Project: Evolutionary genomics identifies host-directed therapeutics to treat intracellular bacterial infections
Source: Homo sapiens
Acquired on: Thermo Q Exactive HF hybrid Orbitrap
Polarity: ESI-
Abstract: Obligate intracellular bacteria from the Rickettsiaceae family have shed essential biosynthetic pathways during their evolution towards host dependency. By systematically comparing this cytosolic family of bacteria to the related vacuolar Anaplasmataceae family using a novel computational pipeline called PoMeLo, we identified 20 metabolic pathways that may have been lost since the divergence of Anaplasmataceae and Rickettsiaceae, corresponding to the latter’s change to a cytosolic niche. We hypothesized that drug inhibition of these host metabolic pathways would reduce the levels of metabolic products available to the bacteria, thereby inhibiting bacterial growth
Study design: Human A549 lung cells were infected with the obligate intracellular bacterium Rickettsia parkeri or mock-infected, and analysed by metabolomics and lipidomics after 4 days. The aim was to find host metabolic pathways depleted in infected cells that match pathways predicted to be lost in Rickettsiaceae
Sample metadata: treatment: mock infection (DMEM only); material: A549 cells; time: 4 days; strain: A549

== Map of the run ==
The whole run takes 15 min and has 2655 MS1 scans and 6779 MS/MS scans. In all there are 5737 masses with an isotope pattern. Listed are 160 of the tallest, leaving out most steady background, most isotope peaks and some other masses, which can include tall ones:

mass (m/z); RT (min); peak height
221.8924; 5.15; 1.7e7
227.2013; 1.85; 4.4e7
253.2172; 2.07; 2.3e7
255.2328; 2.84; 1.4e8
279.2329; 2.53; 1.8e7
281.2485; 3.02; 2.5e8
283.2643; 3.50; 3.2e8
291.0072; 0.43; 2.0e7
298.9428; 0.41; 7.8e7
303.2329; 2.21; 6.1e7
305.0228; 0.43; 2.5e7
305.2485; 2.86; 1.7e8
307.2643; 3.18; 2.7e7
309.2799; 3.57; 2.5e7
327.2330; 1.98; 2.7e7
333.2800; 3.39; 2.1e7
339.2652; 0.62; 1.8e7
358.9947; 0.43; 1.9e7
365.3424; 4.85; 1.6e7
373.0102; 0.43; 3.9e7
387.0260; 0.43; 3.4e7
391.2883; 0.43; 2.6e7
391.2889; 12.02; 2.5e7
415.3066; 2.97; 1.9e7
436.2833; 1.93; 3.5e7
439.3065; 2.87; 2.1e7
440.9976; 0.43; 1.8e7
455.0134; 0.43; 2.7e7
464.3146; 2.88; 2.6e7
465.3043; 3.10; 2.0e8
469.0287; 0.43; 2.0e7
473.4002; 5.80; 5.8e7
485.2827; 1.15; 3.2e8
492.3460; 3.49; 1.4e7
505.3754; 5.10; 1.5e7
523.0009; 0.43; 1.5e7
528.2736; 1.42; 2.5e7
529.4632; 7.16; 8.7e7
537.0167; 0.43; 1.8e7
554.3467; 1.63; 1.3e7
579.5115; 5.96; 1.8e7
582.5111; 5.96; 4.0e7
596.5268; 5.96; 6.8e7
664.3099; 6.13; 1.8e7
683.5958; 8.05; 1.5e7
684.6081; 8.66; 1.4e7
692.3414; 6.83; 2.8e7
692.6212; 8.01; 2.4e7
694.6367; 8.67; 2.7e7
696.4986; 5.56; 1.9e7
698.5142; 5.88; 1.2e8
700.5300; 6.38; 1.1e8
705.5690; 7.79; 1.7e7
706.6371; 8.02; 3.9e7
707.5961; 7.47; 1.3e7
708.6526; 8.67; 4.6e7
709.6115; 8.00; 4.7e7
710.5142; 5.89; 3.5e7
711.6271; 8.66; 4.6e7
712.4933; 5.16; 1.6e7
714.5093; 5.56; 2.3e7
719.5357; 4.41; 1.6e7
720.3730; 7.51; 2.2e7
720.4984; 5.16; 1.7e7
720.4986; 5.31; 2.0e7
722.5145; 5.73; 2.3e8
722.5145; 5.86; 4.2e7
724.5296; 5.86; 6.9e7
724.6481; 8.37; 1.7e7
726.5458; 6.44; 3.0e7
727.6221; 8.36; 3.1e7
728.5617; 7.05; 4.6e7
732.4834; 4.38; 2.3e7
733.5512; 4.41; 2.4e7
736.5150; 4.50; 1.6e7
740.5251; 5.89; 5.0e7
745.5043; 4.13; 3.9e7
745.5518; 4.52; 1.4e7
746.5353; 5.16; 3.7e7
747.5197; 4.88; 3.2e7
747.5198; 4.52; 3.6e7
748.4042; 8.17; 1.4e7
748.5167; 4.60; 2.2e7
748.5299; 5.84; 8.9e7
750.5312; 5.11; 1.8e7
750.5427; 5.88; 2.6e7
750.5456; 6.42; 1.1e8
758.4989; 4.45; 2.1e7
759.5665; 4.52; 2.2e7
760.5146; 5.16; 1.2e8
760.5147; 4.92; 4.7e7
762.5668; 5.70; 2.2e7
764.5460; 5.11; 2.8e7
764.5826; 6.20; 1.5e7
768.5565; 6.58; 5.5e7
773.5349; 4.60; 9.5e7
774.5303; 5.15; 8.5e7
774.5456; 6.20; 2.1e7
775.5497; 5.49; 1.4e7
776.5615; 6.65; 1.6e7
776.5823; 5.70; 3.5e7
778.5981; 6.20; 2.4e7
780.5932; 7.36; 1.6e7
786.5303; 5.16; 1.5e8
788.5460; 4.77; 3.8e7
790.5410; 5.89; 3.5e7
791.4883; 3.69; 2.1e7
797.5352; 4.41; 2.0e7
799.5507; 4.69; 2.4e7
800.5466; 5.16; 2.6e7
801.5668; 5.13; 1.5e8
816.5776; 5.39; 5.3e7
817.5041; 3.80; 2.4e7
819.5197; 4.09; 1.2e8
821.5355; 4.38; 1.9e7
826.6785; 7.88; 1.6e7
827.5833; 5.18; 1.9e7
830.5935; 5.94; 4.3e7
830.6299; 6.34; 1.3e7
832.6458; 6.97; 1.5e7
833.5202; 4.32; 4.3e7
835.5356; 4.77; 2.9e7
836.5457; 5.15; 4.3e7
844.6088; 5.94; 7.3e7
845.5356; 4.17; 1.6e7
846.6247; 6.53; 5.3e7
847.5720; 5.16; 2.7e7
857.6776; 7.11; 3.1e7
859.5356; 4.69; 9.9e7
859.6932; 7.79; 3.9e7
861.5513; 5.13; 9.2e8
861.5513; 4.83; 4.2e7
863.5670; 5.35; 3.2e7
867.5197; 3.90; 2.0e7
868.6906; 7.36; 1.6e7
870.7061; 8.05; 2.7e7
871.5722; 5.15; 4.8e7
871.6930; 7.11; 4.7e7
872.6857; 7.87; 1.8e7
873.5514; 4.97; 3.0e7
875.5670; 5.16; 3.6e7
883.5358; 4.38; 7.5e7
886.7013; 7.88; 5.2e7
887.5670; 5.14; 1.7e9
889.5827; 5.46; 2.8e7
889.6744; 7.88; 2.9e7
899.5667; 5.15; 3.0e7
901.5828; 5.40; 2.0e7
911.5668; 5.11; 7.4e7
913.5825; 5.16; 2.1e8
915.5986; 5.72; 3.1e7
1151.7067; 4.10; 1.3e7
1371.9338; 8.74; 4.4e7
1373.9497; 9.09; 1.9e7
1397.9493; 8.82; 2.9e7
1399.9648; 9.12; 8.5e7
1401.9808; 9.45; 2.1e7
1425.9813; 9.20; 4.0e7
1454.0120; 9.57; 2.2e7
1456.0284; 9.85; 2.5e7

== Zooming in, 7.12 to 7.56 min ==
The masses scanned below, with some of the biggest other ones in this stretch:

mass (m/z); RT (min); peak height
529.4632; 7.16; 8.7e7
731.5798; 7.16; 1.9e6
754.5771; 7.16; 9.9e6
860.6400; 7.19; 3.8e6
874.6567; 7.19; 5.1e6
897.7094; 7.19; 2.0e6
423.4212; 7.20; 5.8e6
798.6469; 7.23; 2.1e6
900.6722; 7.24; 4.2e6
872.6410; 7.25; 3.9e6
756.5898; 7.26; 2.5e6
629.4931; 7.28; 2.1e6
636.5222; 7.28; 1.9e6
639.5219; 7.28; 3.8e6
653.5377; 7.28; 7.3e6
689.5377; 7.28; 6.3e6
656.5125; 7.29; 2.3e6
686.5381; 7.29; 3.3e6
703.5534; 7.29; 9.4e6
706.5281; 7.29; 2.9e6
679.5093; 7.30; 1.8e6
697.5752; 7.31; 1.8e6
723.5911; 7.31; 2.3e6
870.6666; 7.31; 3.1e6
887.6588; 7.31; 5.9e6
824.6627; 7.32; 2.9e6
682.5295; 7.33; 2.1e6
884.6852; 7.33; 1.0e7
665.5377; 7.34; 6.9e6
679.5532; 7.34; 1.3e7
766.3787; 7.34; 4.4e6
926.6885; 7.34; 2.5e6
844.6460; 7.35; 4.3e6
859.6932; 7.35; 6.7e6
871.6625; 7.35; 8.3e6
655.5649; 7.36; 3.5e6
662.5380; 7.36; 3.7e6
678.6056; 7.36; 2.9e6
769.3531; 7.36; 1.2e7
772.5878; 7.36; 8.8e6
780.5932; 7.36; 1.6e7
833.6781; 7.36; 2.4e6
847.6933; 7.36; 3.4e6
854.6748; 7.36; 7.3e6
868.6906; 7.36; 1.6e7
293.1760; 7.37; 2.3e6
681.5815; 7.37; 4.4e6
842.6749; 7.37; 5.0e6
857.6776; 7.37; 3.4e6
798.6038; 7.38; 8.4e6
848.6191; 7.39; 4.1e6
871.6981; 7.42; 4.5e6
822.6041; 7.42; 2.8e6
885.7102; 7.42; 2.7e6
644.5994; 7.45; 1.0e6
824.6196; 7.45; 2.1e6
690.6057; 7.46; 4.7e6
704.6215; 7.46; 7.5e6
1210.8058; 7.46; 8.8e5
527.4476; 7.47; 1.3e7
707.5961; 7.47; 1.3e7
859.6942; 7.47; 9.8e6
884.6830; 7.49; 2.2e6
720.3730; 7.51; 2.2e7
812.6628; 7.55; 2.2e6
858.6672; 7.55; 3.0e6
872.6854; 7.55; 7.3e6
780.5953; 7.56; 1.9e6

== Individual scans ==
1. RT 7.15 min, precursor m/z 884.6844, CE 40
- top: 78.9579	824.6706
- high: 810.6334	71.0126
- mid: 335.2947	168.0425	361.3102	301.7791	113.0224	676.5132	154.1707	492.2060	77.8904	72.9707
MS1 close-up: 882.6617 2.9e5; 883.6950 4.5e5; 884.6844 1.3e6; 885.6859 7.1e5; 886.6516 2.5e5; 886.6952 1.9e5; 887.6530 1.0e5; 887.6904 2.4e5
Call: Composition C50H94NO11-; not identified further.

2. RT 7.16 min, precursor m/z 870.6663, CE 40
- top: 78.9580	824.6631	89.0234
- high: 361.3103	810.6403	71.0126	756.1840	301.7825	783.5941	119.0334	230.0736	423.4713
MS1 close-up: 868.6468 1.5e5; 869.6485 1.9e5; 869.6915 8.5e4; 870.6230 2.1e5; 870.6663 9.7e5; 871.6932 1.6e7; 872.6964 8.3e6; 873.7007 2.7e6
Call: Comes out with scan 1, and together they fit one molecule, C48H91NO9, as [M+CH3COO]- there and [M+HCOO]- here. That would make the ion C49H92NO11-.

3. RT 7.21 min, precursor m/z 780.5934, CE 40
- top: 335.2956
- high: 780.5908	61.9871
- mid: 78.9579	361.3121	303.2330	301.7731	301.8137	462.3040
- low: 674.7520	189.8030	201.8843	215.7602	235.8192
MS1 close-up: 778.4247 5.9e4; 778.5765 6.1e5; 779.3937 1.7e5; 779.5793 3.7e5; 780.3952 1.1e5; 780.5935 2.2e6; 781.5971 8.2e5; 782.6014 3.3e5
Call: Ion formula probably C45H83NO7P-. A better scan would help confirm this.
Fragment ions: 303.2330 C20H31O2-; 335.2956 C22H39O2-; 780.5908 C45H83NO7P- precursor

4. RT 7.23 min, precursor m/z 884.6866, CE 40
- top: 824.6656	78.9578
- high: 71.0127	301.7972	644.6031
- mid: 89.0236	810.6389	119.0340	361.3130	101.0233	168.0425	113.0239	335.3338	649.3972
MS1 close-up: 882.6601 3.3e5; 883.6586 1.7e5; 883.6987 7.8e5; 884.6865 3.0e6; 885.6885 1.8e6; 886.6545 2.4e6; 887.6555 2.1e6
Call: Composition C50H94NO11-; not identified further.

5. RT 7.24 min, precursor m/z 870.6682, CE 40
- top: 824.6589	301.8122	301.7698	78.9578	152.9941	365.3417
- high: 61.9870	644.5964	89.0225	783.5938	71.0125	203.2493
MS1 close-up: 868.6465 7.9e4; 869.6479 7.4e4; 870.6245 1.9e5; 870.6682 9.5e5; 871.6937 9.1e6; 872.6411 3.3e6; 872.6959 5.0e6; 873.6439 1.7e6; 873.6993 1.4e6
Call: Elutes with scan 1, and the two masses fit one molecule, C48H91NO9, as [M+CH3COO]- there and [M+HCOO]- here. So this ion is probably C49H92NO11-.

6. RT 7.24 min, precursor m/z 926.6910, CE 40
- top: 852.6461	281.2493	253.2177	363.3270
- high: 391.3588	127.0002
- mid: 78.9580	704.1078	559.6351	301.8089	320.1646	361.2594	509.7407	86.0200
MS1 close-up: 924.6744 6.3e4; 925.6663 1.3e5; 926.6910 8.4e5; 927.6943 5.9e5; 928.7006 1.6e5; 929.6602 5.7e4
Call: Lipid: PC 42:3 (C50H94NO8P, [M+CH3COO]-).
Fragment ions: 78.9580 O3P-; 253.2177 C16H29O2-; 281.2493 C18H33O2-; 320.1646 C21H22NO2-; 361.2594 C19H37O6-; 363.3270 C24H43O2-; 391.3588 C26H47O2-; 852.6461 C49H91NO8P-

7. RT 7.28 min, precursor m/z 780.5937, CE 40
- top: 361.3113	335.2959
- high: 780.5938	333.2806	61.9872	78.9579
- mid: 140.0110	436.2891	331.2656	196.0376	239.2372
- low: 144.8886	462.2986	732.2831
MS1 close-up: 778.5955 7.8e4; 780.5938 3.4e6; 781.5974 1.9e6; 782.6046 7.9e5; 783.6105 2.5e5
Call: Composition C45H83NO7P-; not identified further. Likely class: Glycerophospholipids.
Fragment ions: 140.0110 C2H7NO4P-; 196.0376 C5H11NO5P-; 239.2372 C16H31O-; 335.2959 C22H39O2-; 361.3113 C24H41O2-; 462.2986 C23H45NO6P-; 780.5938 C45H83NO7P- precursor

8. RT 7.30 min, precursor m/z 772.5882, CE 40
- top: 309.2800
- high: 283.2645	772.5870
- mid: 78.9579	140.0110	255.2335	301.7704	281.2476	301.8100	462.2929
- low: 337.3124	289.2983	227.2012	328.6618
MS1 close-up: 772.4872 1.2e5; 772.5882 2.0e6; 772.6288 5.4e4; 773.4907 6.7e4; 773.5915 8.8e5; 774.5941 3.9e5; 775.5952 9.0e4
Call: Lipid: PE 18:0_20:1 (C43H84NO8P, [M-H]-).
Fragment ions: 140.0110 C2H7NO4P-; 255.2335 C16H31O2-; 281.2476 C18H33O2-; 283.2645 C18H35O2-; 309.2800 C20H37O2-; 772.5870 C43H83NO8P- precursor

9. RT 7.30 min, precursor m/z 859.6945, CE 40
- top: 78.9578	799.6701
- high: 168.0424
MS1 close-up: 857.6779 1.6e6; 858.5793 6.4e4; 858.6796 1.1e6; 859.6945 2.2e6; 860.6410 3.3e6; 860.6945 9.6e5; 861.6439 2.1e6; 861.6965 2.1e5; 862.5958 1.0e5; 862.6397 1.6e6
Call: [M+HCOO]- of SM 42:1;O2, C47H95N2O6P (rule-based lipid annotation).
Fragment ions: 168.0424 C4H11NO4P-; 799.6701 C46H92N2O6P-

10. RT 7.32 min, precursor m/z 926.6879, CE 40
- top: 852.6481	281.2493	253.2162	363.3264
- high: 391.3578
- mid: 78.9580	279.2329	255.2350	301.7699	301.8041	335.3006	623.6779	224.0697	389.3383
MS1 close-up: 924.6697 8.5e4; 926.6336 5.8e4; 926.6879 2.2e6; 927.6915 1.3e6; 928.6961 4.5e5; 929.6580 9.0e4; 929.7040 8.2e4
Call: Level 3: PC 42:3 | C50H94NO8P | [M+CH3COO]-.
Fragment ions: 78.9580 O3P-; 224.0697 C7H15NO5P-; 253.2162 C16H29O2-; 279.2329 C18H31O2-; 281.2493 C18H33O2-; 363.3264 C24H43O2-; 391.3578 C26H47O2-; 852.6481 C49H91NO8P-

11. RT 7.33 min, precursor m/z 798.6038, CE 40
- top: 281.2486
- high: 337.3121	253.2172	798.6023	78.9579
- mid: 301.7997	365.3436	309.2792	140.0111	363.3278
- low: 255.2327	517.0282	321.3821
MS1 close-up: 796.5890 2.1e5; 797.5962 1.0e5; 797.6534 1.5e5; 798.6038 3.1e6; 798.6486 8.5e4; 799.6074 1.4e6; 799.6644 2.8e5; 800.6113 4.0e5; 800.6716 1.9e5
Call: Lipid: PE 18:1_22:1 (C45H86NO8P, [M-H]-).
Fragment ions: 140.0111 C2H7NO4P-; 253.2172 C16H29O2-; 281.2486 C18H33O2-; 309.2792 C20H37O2-; 798.6023 C45H85NO8P- precursor

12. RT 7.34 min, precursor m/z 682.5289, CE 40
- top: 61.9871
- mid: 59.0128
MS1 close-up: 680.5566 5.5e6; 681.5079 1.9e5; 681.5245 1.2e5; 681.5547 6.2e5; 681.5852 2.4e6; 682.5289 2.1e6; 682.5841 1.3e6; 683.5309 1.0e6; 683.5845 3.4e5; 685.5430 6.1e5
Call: Likely inorganic or metal-containing ion.

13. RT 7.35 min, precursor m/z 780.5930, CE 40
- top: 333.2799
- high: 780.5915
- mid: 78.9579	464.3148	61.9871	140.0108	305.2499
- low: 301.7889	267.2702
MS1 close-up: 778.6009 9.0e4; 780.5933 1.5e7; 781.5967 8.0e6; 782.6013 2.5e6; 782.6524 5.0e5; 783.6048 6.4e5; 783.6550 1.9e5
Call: Ion C45H83NO7P-, likely [M-H]- of C45H84NO7P; structure open.
Fragment ions: 140.0108 C2H7NO4P-; 333.2799 C22H37O2-; 464.3148 C23H47NO6P-; 780.5915 C45H83NO7P- precursor

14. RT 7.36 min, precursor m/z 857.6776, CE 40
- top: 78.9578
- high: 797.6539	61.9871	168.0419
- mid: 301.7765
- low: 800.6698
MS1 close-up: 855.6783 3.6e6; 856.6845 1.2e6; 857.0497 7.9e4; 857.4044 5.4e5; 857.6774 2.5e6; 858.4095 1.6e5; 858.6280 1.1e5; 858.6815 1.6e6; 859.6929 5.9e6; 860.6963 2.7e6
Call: Lipid: SM 42:2;O2 (C47H93N2O6P, [M+HCOO]-).
Fragment ions: 168.0419 C8H8O4-•; 797.6539 C46H90N2O6P-

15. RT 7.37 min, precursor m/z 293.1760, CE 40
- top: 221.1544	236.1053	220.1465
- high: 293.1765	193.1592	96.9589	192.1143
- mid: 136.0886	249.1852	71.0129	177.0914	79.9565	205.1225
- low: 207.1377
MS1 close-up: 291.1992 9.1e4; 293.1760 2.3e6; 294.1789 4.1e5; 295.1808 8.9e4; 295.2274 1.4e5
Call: Level 4: C17H25O4-.
Fragment ions: 71.0129 C3H3O2-; 136.0886 C9H12O-•; 177.0914 C11H13O2-; 193.1592 C13H21O-; 205.1225 C13H17O2-; 220.1465 C14H20O2-•; 221.1544 C14H21O2-; 236.1053 C13H16O4-•; 249.1852 C16H25O2-; 293.1765 C17H25O4- precursor

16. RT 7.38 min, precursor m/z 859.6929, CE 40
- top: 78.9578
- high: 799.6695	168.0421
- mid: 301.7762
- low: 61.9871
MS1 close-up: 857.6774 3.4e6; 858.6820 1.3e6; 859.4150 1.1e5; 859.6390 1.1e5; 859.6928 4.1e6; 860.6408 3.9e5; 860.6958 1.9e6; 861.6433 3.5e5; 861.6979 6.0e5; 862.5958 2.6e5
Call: Lipid: SM 42:1;O2 (C47H95N2O6P, [M+HCOO]-). Sum composition; the individual chains are not resolved.
Fragment ions: 168.0421 C4H11NO4P-; 799.6695 C46H92N2O6P-

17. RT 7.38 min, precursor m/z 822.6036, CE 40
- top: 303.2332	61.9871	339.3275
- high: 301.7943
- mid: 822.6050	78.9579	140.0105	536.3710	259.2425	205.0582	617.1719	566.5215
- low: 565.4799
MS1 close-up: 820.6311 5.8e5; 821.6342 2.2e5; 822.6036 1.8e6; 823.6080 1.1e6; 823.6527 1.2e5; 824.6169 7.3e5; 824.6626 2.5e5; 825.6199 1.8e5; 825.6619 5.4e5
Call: The fragments point to phosphatidylethanolamine: PE 20:4_22:0, C47H86NO8P, [M-H]-.
Fragment ions: 140.0105 C6H4O4-•; 259.2425 C19H31-; 303.2332 C20H31O2-; 339.3275 C22H43O2-; 536.3710 C27H55NO7P-; 822.6050 C47H85NO8P- precursor

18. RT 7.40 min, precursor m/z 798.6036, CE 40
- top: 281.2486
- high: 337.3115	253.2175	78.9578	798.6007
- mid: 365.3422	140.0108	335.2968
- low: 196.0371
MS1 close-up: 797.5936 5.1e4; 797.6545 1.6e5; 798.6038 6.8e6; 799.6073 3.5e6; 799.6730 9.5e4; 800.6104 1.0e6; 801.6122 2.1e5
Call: phosphatidylethanolamine; PE 18:1_22:1; C45H86NO8P; [M-H]-.
Fragment ions: 140.0108 C2H7NO4P-; 253.2175 C16H29O2-; 281.2486 C18H33O2-; 337.3115 C22H41O2-; 365.3422 C24H45O2-; 798.6007 C45H85NO8P- precursor

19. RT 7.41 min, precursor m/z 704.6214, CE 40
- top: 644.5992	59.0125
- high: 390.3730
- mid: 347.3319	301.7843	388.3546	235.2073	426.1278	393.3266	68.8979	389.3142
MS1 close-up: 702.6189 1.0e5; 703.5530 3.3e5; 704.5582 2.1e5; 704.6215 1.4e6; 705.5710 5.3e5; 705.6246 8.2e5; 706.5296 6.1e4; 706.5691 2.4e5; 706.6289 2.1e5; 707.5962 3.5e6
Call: Composition C44H82NO5-; not identified further.
Fragment ions: 235.2073 C16H27O-; 347.3319 C24H43O-; 390.3730 C26H48NO-; 644.5992 C42H78NO3-

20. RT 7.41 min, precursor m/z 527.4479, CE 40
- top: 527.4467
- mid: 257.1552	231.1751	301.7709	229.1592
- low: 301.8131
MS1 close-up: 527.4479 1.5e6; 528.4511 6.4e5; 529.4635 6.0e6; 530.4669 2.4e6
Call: Ion C35H59O3-, likely [M-H]- of C35H60O3; structure open.
Fragment ions: 229.1592 C16H21O-; 231.1751 C16H23O-; 257.1552 C17H21O2-; 527.4467 C35H59O3- precursor
Possible structures for C35H60O3 [M-H]- (probability): CCCCCCCCCCCCCCCCCCOC(=O)C=Cc1cc(C(C)(C)C)c(O)c(C(C)(C)C)c1 34%; CCCCCCCCCCCCCCCCCCOC(=O)C=Cc1cc(C(C)(C)C)cc(C(C)(C)C)c1O 6%; octadecyl 2-(3,5-ditert-butyl-2-hydroxyphenyl)prop-2-enoate, C=C(C(=O)OCCCCCCCCCCCCCCCCCC)c1cc(C(C)(C)C)cc(C(C)(C)C)c1O 4%; CCCCCCCCCCCCCCCC(CC)OC(=O)C=Cc1cc(C(C)(C)C)c(O)c(C(C)(C)C)c1 3%; other 53%

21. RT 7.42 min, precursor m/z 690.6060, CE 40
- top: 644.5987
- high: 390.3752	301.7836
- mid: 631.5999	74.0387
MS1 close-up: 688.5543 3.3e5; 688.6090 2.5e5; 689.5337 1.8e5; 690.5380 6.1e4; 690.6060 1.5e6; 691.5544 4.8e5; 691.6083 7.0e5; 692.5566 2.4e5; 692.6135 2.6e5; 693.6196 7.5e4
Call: Elutes with scan 19, and together they fit one molecule, C42H79NO3, as [M+CH3COO]- there and [M+HCOO]- here. So this ion is probably C43H80NO5-.
Fragment ions: 644.5987 C42H78NO3-

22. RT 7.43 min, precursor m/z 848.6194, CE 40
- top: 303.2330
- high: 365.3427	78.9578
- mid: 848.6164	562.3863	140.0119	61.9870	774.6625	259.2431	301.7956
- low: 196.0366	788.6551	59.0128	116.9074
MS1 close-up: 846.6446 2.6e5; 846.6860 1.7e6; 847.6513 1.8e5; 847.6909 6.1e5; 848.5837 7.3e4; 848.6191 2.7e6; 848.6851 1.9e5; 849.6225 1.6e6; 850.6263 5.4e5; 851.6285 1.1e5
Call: Level 3: PE 20:4_24:1 | C49H88NO8P | [M-H]-. Chain lengths come from the fragments; sn-positions and double-bond positions are open.
Fragment ions: 140.0119 C2H7NO4P-; 259.2431 C19H31-; 303.2330 C20H31O2-; 365.3427 C24H45O2-; 562.3863 C29H57NO7P-; 848.6164 C49H87NO8P- precursor

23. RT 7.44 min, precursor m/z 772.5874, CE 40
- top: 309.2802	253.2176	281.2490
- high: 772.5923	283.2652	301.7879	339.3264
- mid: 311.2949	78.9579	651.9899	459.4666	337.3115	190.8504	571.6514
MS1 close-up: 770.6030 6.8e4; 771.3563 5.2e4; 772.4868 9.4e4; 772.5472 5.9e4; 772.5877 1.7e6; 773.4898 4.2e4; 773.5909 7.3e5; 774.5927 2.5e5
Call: [M-H]- of PE 38:1, C43H84NO8P.
Fragment ions: 253.2176 C16H29O2-; 281.2490 C18H33O2-; 309.2802 C20H37O2-; 311.2949 C20H39O2-; 337.3115 C22H41O2-; 339.3264 C22H43O2-; 772.5923 C43H83NO8P- precursor

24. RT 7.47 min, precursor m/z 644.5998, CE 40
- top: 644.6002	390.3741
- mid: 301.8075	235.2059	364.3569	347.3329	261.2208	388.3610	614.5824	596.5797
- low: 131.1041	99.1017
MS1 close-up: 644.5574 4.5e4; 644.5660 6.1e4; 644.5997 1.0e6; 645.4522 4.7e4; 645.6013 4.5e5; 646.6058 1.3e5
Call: Comes out with scan 19, and together they fit one molecule, C42H79NO3, as [M+CH3COO]- there and [M-H]- here. Tentatively the lipid Cer 42:3;O2 (C42H79NO3, [M-H]-).
Fragment ions: 235.2059 C16H27O-; 390.3741 C26H48NO-; 644.6002 C42H78NO3- precursor

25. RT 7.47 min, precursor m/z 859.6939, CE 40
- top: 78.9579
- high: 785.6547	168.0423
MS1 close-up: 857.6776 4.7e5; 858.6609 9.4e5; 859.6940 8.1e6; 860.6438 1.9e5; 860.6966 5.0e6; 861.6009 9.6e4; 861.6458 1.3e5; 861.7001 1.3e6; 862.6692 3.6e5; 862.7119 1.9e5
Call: Composition C48H96N2O8P-; not identified further.

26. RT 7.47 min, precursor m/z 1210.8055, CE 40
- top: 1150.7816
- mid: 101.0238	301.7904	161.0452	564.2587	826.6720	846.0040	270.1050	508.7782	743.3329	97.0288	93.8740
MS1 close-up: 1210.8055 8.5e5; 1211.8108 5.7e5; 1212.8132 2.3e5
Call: Mass differences fit C2H4O2 to 1150.7816. No formula scored well. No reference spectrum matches.

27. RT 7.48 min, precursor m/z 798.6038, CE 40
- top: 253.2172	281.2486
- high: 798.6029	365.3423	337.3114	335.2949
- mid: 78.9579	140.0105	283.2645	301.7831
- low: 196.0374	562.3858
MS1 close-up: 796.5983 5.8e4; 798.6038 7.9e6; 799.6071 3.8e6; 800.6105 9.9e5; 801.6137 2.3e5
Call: Lipid: PE 40:2 (C45H86NO8P, [M-H]-).
Fragment ions: 196.0374 C5H11NO5P-; 253.2172 C16H29O2-; 281.2486 C18H33O2-; 283.2645 C18H35O2-; 335.2949 C22H39O2-; 337.3114 C22H41O2-; 365.3423 C24H45O2-; 562.3858 C29H57NO7P-; 798.6029 C45H85NO8P- precursor

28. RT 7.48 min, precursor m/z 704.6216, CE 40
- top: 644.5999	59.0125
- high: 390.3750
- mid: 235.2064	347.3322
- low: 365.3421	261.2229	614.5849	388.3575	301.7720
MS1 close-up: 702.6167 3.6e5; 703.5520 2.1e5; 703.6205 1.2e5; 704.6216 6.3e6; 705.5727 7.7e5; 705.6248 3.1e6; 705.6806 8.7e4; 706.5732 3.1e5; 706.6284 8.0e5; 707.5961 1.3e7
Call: Elutes with scan 24, and together they fit one molecule, C42H79NO3, as [M-H]- there and [M+CH3COO]- here. So this ion is probably C44H82NO5-.

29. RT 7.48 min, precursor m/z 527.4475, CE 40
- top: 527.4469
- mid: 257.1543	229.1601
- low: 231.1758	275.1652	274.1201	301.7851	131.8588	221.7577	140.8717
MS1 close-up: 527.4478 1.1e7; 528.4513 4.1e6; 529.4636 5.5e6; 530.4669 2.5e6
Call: Ion C35H59O3-, likely [M-H]- of C35H60O3; structure open.
Fragment ions: 229.1601 C16H21O-; 231.1758 C16H23O-; 257.1543 C17H21O2-; 275.1652 C17H23O3-; 527.4469 C35H59O3- precursor
Possible structures for C35H60O3 [M-H]- (probability): CCCCCCCCCCCCCCCCCCOC(=O)C=Cc1cc(C(C)(C)C)c(O)c(C(C)(C)C)c1 23%; CCCCCCCCCCCCCCCCCCOC(=O)C=Cc1cc(C(C)(C)C)cc(C(C)(C)C)c1O 8%; octadecyl 2-(3,5-ditert-butyl-2-hydroxyphenyl)prop-2-enoate, C=C(C(=O)OCCCCCCCCCCCCCCCCCC)c1cc(C(C)(C)C)cc(C(C)(C)C)c1O 3%; other 66%

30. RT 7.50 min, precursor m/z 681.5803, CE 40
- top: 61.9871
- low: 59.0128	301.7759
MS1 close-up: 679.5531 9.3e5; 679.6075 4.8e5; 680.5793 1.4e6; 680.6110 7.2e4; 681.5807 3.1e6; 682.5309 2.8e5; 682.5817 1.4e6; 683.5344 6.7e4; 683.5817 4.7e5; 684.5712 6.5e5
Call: Likely inorganic or metal-containing ion. A better scan would help confirm this.

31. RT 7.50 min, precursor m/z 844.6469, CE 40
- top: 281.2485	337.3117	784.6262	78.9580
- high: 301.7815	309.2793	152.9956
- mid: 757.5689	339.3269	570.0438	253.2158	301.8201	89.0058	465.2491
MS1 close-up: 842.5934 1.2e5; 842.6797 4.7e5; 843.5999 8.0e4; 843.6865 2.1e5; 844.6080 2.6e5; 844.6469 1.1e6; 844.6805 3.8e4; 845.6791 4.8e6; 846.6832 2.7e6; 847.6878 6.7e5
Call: Ion formula probably C47H91NO9P-.
Fragment ions: 152.9956 C3H6O5P-; 281.2485 C18H33O2-; 309.2793 C20H37O2-; 337.3117 C22H41O2-; 339.3269 C22H43O2-

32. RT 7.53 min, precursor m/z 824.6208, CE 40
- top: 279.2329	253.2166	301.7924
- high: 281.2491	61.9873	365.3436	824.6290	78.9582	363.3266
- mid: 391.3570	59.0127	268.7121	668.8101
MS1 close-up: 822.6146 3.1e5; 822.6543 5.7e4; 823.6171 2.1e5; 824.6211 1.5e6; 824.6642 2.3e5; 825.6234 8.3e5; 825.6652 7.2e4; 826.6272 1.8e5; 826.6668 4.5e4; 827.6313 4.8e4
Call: Ion formula probably C47H87NO8P-.
Fragment ions: 78.9582 O3P-; 253.2166 C16H29O2-; 279.2329 C18H31O2-; 281.2491 C18H33O2-; 363.3266 C24H43O2-; 391.3570 C26H47O2-

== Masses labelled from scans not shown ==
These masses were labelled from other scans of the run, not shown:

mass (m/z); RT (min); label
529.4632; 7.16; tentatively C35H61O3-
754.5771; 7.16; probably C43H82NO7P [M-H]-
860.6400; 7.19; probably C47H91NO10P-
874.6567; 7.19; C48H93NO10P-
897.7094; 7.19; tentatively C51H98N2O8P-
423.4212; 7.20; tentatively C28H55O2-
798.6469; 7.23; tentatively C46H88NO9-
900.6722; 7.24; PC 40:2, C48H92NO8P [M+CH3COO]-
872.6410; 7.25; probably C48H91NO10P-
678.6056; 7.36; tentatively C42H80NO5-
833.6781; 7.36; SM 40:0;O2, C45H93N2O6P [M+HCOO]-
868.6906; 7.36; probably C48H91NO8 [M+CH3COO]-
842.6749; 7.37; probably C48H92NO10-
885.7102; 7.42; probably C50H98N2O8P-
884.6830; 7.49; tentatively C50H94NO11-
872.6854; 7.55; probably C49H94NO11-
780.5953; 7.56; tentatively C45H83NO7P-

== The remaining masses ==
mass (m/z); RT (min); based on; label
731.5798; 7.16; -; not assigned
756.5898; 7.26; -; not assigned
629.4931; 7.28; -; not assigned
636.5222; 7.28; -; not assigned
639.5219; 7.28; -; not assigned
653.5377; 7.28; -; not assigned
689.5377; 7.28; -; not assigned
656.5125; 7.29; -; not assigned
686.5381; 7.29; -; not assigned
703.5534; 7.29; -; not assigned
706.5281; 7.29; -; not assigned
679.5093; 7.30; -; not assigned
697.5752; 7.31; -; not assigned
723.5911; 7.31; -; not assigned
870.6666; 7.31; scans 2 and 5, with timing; probably [M+HCOO]- of the molecule that gives 884.6852 (C48H91NO9)
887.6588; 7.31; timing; probably [M+NO3]- of the molecule that gives 884.6852 (C48H91NO9)
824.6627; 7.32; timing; probably [M-H]- of the molecule that gives 884.6852 (C48H91NO9)
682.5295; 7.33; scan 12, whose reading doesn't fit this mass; not assigned
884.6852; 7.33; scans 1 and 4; probably C50H94NO11-, which with 824.6627, 870.6666 and 887.6588 fits [M+CH3COO]- of C48H91NO9
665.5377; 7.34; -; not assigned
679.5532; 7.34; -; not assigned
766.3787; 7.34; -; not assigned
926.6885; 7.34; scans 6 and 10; PC 42:3, C50H94NO8P [M+CH3COO]-
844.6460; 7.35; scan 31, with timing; tentatively C47H91NO9P-, though it may just be [M+Cl]- of the molecule that gives 868.6906 (C48H91NO8)
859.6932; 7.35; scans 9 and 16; SM 42:1;O2, C47H95N2O6P [M+HCOO]-
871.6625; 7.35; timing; probably [M+NO3]- of the molecule that gives 868.6906 (C48H91NO8)
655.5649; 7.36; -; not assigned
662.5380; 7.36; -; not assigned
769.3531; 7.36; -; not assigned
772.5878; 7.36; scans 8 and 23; PE 18:0_20:1, C43H84NO8P [M-H]-
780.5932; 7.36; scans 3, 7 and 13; probably C45H84NO7P [M-H]-
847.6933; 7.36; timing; probably [M+CH3COO]- of the molecule that gives 833.6781 (SM 40:0;O2)
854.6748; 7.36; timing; probably [M+HCOO]- of the molecule that gives 868.6906 (C48H91NO8)
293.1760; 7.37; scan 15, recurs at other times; C17H25O4- (perhaps background, or a peak's tail)
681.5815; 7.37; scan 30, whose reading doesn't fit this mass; not assigned
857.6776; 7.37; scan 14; SM 42:2;O2, C47H93N2O6P [M+HCOO]-
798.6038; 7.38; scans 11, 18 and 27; PE 18:1_22:1, C45H86NO8P [M-H]-
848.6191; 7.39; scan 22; PE 20:4_24:1, C49H88NO8P [M-H]-
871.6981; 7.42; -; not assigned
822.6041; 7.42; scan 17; PE 20:4_22:0, C47H86NO8P [M-H]-
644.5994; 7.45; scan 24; tentatively Cer 42:3;O2, C42H79NO3 [M-H]-
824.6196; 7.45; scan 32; tentatively C47H87NO8P-
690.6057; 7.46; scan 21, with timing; probably [M+HCOO]- of the molecule that gives 644.5994 (tentatively Cer 42:3;O2)
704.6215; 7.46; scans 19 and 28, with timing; probably [M+CH3COO]- of the molecule that gives 644.5994 (tentatively Cer 42:3;O2)
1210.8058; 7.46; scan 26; not assigned
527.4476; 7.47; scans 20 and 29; probably C35H60O3 [M-H]-
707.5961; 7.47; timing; probably [M+NO3]- of the molecule that gives 644.5994 (tentatively Cer 42:3;O2)
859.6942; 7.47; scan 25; probably C48H96N2O8P-
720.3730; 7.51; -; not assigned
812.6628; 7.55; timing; probably [M-H]- of the molecule that gives 872.6854 (C47H91NO9)
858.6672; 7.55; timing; probably [M+HCOO]- of the molecule that gives 872.6854 (C47H91NO9)

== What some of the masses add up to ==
- At 7.33 min, 4 masses probably come from one molecule, C48H91NO9: 884.6852 [M+CH3COO]-, 824.6627 [M-H]-, 870.6666 [M+HCOO]- and 887.6588 [M+NO3]-.
- At 7.36 min, 2 masses probably come from one molecule, SM 40:0;O2 (C45H93N2O6P): 833.6781 [M+HCOO]- and 847.6933 [M+CH3COO]-.
- At 7.36 min, 3 masses probably come from one molecule, C48H91NO8: 868.6906 [M+CH3COO]-, 854.6748 [M+HCOO]- and 871.6625 [M+NO3]-.
- At 7.45 min, 4 masses probably come from one molecule, tentatively Cer 42:3;O2 (C42H79NO3): 644.5994 [M-H]-, 690.6057 [M+HCOO]-, 704.6215 [M+CH3COO]- and 707.5961 [M+NO3]-.
- At 7.55 min, 3 masses probably come from one molecule, C47H91NO9: 872.6854 [M+CH3COO]-, 812.6628 [M-H]- and 858.6672 [M+HCOO]-.